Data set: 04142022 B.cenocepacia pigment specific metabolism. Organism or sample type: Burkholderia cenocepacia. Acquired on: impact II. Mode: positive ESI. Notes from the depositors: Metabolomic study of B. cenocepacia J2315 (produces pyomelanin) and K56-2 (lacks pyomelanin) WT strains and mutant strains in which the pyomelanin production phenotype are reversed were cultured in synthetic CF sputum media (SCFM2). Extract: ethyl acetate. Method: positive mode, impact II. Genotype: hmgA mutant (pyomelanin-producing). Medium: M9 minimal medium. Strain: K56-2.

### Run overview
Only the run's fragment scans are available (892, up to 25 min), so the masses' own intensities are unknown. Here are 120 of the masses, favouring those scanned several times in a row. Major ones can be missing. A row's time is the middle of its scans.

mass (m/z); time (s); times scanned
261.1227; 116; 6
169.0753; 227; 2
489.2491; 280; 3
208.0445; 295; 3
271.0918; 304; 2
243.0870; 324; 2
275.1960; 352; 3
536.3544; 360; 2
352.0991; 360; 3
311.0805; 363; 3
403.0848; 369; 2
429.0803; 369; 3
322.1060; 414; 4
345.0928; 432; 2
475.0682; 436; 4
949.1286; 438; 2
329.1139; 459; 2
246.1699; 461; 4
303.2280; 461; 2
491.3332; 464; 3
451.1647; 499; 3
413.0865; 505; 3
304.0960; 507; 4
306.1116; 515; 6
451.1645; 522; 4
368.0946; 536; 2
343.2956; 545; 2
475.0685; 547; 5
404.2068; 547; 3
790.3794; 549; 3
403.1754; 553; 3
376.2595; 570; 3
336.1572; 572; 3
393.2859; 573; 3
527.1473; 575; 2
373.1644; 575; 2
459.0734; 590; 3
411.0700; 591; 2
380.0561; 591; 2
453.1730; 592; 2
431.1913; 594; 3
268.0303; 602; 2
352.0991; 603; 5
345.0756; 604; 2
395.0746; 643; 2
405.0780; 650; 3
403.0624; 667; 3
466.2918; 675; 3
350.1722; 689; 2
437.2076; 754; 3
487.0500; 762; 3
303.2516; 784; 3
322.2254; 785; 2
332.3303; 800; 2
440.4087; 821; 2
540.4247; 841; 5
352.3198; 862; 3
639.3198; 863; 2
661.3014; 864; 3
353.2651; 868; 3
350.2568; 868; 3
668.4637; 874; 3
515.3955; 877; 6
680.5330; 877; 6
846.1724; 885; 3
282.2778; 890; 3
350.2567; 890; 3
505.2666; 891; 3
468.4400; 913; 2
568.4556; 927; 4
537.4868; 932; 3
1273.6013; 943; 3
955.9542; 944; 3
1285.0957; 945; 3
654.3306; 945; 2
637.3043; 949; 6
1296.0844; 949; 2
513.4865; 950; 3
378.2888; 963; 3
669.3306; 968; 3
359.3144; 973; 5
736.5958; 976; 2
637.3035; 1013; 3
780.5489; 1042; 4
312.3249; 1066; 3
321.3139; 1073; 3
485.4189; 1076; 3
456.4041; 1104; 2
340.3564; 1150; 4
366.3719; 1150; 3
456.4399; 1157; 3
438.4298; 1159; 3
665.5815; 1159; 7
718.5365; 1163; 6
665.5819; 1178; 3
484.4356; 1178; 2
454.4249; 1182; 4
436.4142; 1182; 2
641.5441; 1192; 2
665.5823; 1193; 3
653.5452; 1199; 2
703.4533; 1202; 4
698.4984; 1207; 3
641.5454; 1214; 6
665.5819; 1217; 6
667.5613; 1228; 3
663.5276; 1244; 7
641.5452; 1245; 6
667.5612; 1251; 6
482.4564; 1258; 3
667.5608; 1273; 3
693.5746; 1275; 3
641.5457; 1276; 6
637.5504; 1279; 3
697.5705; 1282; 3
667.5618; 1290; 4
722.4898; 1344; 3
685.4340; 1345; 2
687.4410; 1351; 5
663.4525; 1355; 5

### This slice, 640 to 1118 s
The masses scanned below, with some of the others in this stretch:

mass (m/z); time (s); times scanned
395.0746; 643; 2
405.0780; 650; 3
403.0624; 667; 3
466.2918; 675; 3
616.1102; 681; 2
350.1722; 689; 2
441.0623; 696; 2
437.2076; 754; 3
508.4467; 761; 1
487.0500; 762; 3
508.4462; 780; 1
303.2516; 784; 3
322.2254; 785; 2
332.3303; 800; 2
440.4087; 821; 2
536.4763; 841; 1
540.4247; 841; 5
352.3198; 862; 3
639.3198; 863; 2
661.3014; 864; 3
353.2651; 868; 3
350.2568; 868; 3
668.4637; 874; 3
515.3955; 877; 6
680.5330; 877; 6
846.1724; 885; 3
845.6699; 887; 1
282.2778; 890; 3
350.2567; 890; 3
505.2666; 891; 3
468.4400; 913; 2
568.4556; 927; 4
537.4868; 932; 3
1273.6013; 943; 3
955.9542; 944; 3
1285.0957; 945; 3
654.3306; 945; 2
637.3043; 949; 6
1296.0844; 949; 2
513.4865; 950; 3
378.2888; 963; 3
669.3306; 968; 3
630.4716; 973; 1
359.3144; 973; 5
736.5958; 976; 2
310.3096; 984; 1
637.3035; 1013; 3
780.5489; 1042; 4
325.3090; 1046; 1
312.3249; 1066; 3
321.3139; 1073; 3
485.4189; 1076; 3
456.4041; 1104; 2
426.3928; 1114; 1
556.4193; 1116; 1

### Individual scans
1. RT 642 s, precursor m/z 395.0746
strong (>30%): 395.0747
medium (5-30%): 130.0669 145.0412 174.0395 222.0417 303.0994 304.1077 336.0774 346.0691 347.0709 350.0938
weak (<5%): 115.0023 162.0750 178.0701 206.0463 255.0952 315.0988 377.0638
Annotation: Precursor loses H2O to 377.0638, CH4S to 347.0709. Low-mass fragments fit 115.0023 C4H3O4+. No confident formula. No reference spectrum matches.

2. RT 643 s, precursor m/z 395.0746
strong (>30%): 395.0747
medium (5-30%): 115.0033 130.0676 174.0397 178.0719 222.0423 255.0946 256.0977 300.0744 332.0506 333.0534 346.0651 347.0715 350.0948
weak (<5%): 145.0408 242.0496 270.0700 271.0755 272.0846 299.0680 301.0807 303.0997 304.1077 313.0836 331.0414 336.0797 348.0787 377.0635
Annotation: Precursor loses H2O to 377.0635, CH4S to 347.0715. No confident formula. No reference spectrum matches.

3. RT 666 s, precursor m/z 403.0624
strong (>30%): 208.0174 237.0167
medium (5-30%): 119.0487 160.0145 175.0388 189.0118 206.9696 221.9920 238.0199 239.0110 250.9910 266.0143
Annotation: Formula candidates: C15H19N2O7S2+, score 0.42. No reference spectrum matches.

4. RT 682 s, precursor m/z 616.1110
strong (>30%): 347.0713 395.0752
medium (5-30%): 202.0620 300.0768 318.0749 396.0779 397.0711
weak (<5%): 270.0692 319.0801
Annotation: Formula candidates: C22H27NNaO18+, score 0.09. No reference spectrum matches.

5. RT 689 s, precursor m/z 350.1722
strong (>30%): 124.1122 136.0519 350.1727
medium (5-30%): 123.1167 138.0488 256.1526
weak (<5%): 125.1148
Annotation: Low-mass fragments fit 124.1122 C8H14N+, 123.1167 C9H15+. No confident formula. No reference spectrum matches.

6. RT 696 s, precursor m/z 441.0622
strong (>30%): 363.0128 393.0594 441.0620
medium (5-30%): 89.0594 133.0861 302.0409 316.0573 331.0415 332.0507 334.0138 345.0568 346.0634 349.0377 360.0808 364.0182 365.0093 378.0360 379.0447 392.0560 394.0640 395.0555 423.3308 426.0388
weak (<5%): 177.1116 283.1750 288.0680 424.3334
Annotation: Precursor loses CH2O2 to 395.0555, CH4S to 393.0594. Formula candidates: C22H17O8S+, score 0.56. Assuming C22H17O8S+: fragment formulas: 395.0555 C21H15O6S+, 393.0594 C21H13O8+, 379.0447 C20H11O8+, 349.0377 C16H13O7S+, 345.0568 C21H13O3S+, 331.0415 C20H11O3S+. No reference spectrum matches.

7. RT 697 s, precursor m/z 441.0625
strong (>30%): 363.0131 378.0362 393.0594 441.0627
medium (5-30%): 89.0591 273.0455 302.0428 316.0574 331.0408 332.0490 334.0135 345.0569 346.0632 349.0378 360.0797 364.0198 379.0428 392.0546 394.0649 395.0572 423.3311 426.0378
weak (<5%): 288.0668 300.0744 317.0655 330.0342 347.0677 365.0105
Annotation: Precursor loses CH2O2 to 395.0572, CH4S to 393.0594. Formula candidates: C22H17O8S+, score 0.51. Assuming C22H17O8S+: peaks explained: 395.0572 C21H15O6S+, 393.0594 C21H13O8+, 379.0428 C20H11O8+, 349.0378 C16H13O7S+, 345.0569 C21H13O3S+, 331.0408 C20H11O3S+. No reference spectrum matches.

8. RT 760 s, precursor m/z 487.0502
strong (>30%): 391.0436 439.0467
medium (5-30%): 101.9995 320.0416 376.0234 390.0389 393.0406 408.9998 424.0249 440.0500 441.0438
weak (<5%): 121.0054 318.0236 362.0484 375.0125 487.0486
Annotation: Precursor loses CH2O2 to 441.0438, CH4S to 439.0467. No confident formula. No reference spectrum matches.

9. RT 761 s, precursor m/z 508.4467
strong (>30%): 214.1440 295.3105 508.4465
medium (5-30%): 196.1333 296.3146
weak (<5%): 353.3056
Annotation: Formula candidates: C30H58N3O3+, score 0.21. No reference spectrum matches.

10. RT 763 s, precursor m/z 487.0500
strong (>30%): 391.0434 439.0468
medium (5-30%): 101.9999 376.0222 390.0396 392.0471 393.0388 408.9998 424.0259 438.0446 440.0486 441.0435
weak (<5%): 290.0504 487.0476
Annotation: Precursor loses CH2O2 to 441.0435, CH4S to 439.0468. No confident formula. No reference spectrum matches.

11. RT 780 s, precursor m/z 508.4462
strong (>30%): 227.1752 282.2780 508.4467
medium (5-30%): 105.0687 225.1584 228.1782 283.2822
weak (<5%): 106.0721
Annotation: Low-mass fragments fit 105.0687 C8H9+. Formula candidates: C30H58N3O3+, score 0.35. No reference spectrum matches.

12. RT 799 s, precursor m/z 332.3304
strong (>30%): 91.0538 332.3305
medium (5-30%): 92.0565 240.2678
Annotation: [M]+ of C23H42N; a weak lead is Benzyl-dimethyl-tetradecylammonium, CCCCCCCCCCCCCC[N+](C)(C)Cc1ccccc1 or something close to it. Class: Benzene and substituted derivatives.
Assigned peaks: 91.0538: C7H7+ | 240.2678: C16H34N+ (C7H8 lost) | 332.3305: C23H42N+ precursor

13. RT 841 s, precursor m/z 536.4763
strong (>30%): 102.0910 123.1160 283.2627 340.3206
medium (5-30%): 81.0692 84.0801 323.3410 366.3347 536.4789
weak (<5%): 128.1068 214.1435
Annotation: Formula candidates: C32H62N3O3+, score 0.54. Top candidate: [M+H]+ of C32H61N3O3. Assuming C32H62N3O3+: assigned ions: 366.3347 C23H44NO2+, 340.3206 C21H42NO2+, 323.3410 C21H43N2+, 283.2627 C18H35O2+, 214.1435 C11H20NO3+, 128.1068 C7H14NO+, 123.1160 C9H15+, 102.0910 C5H12NO+, 84.0801 C5H10N+, 81.0692 C6H9+. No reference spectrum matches.

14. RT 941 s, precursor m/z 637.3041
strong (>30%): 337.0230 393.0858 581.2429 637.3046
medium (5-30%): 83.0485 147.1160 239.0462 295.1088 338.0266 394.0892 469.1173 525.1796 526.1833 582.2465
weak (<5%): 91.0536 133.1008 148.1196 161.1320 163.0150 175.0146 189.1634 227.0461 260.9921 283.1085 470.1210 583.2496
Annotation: Best ion formula, uncertain: C33H51O8P2+.
Ranked candidates for C33H50O8P2 [M+H]+: CC(C)(C)c1ccc(OP2(=O)OCC3(CO2)COP(=O)(Oc2ccc(C(C)(C)C)cc2C(C)(C)C)OC3)c(C(C)(C)C)c1: 0.47 | something else: 0.53
Assigned peaks: 83.0485: C5H7O+ | 147.1160: C11H15+ | 163.0150: C5H8O4P+ | 239.0462: C11H12O4P+ | 260.9921: C5H11O8P2+ | 295.1088: C15H20O4P+ | 337.0230: C11H15O8P2+ | 393.0858: C15H23O8P2+ | 469.1173: C21H27O8P2+ | 525.1796: C25H35O8P2+ | 581.2429: C29H43O8P2+ (C4H8 lost) | 637.3046: C33H51O8P2+ precursor

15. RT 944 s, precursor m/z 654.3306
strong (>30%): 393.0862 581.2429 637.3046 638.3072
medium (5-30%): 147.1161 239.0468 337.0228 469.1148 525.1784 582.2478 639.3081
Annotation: [M+NH4]+ of C33H50O8P2; best candidate, uncertain: CC(C)(C)c1ccc(OP2(=O)OCC3(CO2)COP(=O)(Oc2ccc(C(C)(C)C)cc2C(C)(C)C)OC3)c(C(C)(C)C)c1. This scan alone may not settle the call.
Ranked candidates for C33H50O8P2 [M+NH4]+: CC(C)(C)c1ccc(OP2(=O)OCC3(CO2)COP(=O)(Oc2ccc(C(C)(C)C)cc2C(C)(C)C)OC3)c(C(C)(C)C)c1: 0.57 | something else: 0.43
Assigned peaks: 147.1161: C11H15+ | 239.0468: C11H12O4P+ | 337.0228: C11H15O8P2+ | 393.0862: C15H23O8P2+ | 469.1148: C21H27O8P2+ | 525.1784: C25H35O8P2+ | 581.2429: C29H43O8P2+ (C4H11N lost) | 637.3046: C33H51O8P2+ (NH3 lost)

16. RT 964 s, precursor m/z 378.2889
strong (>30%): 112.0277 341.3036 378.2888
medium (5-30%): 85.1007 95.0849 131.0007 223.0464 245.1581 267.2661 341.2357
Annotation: Low-mass fragments fit 95.0849 C7H11+, 85.1007 C6H13+. No confident formula. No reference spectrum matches.

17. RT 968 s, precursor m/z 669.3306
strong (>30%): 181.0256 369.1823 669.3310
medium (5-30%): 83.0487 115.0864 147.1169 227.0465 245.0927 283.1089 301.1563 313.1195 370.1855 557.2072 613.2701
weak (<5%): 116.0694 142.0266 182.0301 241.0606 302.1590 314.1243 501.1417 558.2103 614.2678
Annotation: Best ion formula, uncertain: C34H55O9P2+.
Assigned peaks: 83.0487: C5H7O+ | 147.1169: C11H15+ | 181.0256: C5H10O5P+ | 227.0465: C10H12O4P+ | 245.0927: C11H18O4P+ | 283.1089: C14H20O4P+ | 313.1195: C15H22O5P+ | 369.1823: C19H30O5P+ | 501.1417: C22H31O9P2+ | 557.2072: C26H39O9P2+ | 613.2701: C30H47O9P2+ (C4H8 lost) | 669.3310: C34H55O9P2+ precursor

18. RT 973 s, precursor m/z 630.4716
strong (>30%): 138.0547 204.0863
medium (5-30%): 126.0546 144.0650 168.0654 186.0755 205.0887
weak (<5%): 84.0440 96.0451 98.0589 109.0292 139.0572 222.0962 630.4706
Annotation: Best ion formula, uncertain: C38H64NO6+.
Assigned peaks: 126.0546: C6H8NO2+ | 138.0547: C7H8NO2+ | 144.0650: C6H10NO3+ | 168.0654: C8H10NO3+ | 186.0755: C8H12NO4+ | 204.0863: C8H14NO5+ | 630.4706: C38H64NO6+ precursor

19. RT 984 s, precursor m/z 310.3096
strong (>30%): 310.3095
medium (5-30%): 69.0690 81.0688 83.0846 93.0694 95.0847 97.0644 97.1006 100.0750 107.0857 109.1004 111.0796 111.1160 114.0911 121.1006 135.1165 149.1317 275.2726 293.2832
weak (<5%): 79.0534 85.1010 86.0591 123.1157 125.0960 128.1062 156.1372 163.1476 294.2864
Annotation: Ion C20H40NO+, likely [M+H]+ of C20H39NO; structure open.
Assigned peaks: 69.0690: C5H9+ | 79.0534: C6H7+ | 81.0688: C6H9+ | 83.0846: C6H11+ | 85.1010: C6H13+ | 86.0591: C4H8NO+ | 93.0694: C7H9+ | 95.0847: C7H11+ | 97.0644: C6H9O+ | 97.1006: C7H13+ | 100.0750: C5H10NO+ | 107.0857: C8H11+ | 109.1004: C8H13+ | 111.0796: C7H11O+ | 111.1160: C8H15+ | 114.0911: C6H12NO+ | 121.1006: C9H13+ | 123.1157: C9H15+ | 125.0960: C8H13O+ | 128.1062: C7H14NO+ | 135.1165: C10H15+ | 149.1317: C11H17+ | 156.1372: C9H18NO+ | 163.1476: C12H19+ | 275.2726: C20H35+ (H2O + NH3 lost) | 293.2832: C20H37O+ (NH3 lost) | 310.3095: C20H40NO+ precursor

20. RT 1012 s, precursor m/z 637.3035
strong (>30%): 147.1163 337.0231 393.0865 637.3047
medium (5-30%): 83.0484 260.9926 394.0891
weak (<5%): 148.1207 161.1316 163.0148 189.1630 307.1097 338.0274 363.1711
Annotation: Low-mass fragments fit 161.1316 C12H17+, 147.1163 C11H15+. No confident formula. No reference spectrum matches.

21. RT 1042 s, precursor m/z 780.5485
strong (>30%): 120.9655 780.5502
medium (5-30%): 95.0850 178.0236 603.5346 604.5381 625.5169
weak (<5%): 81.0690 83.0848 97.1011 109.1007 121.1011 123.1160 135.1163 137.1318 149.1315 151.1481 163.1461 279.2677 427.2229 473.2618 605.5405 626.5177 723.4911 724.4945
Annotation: Composition C42H80NNaO8P+; not identified further.
Assigned peaks: 81.0690: C6H9+ | 83.0848: C6H11+ | 95.0850: C7H11+ | 97.1011: C7H13+ | 109.1007: C8H13+ | 121.1011: C9H13+ | 123.1160: C9H15+ | 135.1163: C10H15+ | 137.1318: C10H17+ | 149.1315: C11H17+ | 151.1481: C11H19+ | 178.0236: C3H10NNaO4P+ | 279.2677: C19H35O+ | 473.2618: C22H43NaO7P+ | 603.5346: C39H71O4+ | 723.4911: C39H73NaO8P+ (C3H7N lost) | 780.5502: C42H80NNaO8P+ precursor

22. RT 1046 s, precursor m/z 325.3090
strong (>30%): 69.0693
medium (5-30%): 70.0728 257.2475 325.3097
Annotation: Ion C21H41O2+, likely [M+H]+ of C21H40O2; structure open.
Ranked candidates for C21H40O2 [M+H]+: 3-Methyl-3-butenyl hexadecanoate, C=C(C)CCOC(=O)CCCCCCCCCCCCCCC: 0.23 | 2-methylbut-1-enyl hexadecanoate, CCCCCCCCCCCCCCCC(=O)OC=C(C)CC: 0.04 | something else: 0.73
Assigned peaks: 69.0693: C5H9+ | 257.2475: C16H33O2+ (C5H8 lost) | 325.3097: C21H41O2+ precursor

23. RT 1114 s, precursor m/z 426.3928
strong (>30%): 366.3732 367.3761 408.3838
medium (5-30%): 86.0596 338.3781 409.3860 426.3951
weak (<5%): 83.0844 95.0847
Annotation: Ion C26H52NO3+, likely [M+H]+ of C26H51NO3; structure open.
Ranked candidates for C26H51NO3 [M+H]+: CCCCCCCCCCCCCCCCCCCCCC(=O)C(CO)NC(C)=O (in silico): 0.12 | something else: 0.88
Assigned peaks: 83.0844: C6H11+ | 86.0596: C4H8NO+ | 95.0847: C7H11+ | 338.3781: C23H48N+ (C3H4O3 lost) | 366.3732: C24H48NO+ (C2H4O2 lost) | 408.3838: C26H50NO2+ (H2O lost) | 426.3951: C26H52NO3+ precursor

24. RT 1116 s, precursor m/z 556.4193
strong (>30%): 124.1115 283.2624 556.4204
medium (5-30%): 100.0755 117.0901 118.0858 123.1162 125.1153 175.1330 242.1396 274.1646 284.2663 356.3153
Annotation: Formula candidates: C31H58NO7+, score 0.76. Assuming C31H58NO7+: assigned product ions: 356.3153 C21H42NO3+, 283.2624 C18H35O2+, 274.1646 C13H24NO5+, 175.1330 C9H19O3+, 124.1115 C8H14N+, 123.1162 C9H15+, 118.0858 C5H12NO2+, 117.0901 C6H13O2+, 100.0755 C5H10NO+. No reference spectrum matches.

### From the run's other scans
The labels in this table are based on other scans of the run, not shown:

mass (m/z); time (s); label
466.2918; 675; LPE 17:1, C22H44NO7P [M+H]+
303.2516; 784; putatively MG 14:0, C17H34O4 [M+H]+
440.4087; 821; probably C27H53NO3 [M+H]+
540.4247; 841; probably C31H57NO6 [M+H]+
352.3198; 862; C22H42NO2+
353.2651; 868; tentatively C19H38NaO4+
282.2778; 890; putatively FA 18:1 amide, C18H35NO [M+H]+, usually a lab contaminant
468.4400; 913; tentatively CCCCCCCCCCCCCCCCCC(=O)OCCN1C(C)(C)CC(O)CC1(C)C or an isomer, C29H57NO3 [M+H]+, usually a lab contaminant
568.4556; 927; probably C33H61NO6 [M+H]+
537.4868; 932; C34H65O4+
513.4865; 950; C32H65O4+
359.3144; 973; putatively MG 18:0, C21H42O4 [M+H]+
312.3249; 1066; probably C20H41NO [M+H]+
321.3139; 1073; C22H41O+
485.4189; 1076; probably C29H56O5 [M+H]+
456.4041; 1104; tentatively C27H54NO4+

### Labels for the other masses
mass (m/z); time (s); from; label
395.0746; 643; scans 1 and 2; no label
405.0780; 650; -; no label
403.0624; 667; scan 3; no label
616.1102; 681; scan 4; no label
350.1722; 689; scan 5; no label
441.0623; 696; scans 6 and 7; no label
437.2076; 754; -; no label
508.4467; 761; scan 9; no label
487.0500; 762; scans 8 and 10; no label
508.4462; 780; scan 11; no label
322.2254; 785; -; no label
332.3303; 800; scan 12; tentatively Benzyl-dimethyl-tetradecylammonium or an isomer, C23H42N [M]+, usually a lab contaminant
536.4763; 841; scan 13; no label
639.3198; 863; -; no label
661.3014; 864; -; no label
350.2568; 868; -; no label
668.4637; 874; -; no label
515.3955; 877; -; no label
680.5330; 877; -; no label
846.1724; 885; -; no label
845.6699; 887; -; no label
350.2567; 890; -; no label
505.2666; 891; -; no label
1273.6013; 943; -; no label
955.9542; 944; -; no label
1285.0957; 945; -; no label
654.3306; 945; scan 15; tentatively CC(C)(C)c1ccc(OP2(=O)OCC3(CO2)COP(=O)(Oc2ccc(C(C)(C)C)cc2C(C)(C)C)OC3)c(C(C)(C)C)c1, C33H50O8P2 [M+NH4]+, usually a lab contaminant
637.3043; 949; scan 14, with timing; probably [M+H]+ of the molecule that gives 654.3306 (C33H50O8P2), usually a lab contaminant
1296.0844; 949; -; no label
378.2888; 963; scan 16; no label
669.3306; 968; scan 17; tentatively C34H55O9P2+
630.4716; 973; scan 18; tentatively C38H64NO6+
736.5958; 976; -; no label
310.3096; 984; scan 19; probably C20H39NO [M+H]+
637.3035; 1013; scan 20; no label
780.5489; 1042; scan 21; C42H80NNaO8P+
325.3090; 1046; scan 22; probably C21H40O2 [M+H]+
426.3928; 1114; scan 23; probably C26H51NO3 [M+H]+
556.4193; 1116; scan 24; no label

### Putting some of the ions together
- At 945 s, 2 masses probably come from one molecule, tentatively CC(C)(C)c1ccc(OP2(=O)OCC3(CO2)COP(=O)(Oc2ccc(C(C)(C)C)cc2C(C)(C)C)OC3)c(C(C)(C)C)c1 (C33H50O8P2), usually a lab contaminant: 654.3306 [M+NH4]+ and 637.3043 [M+H]+.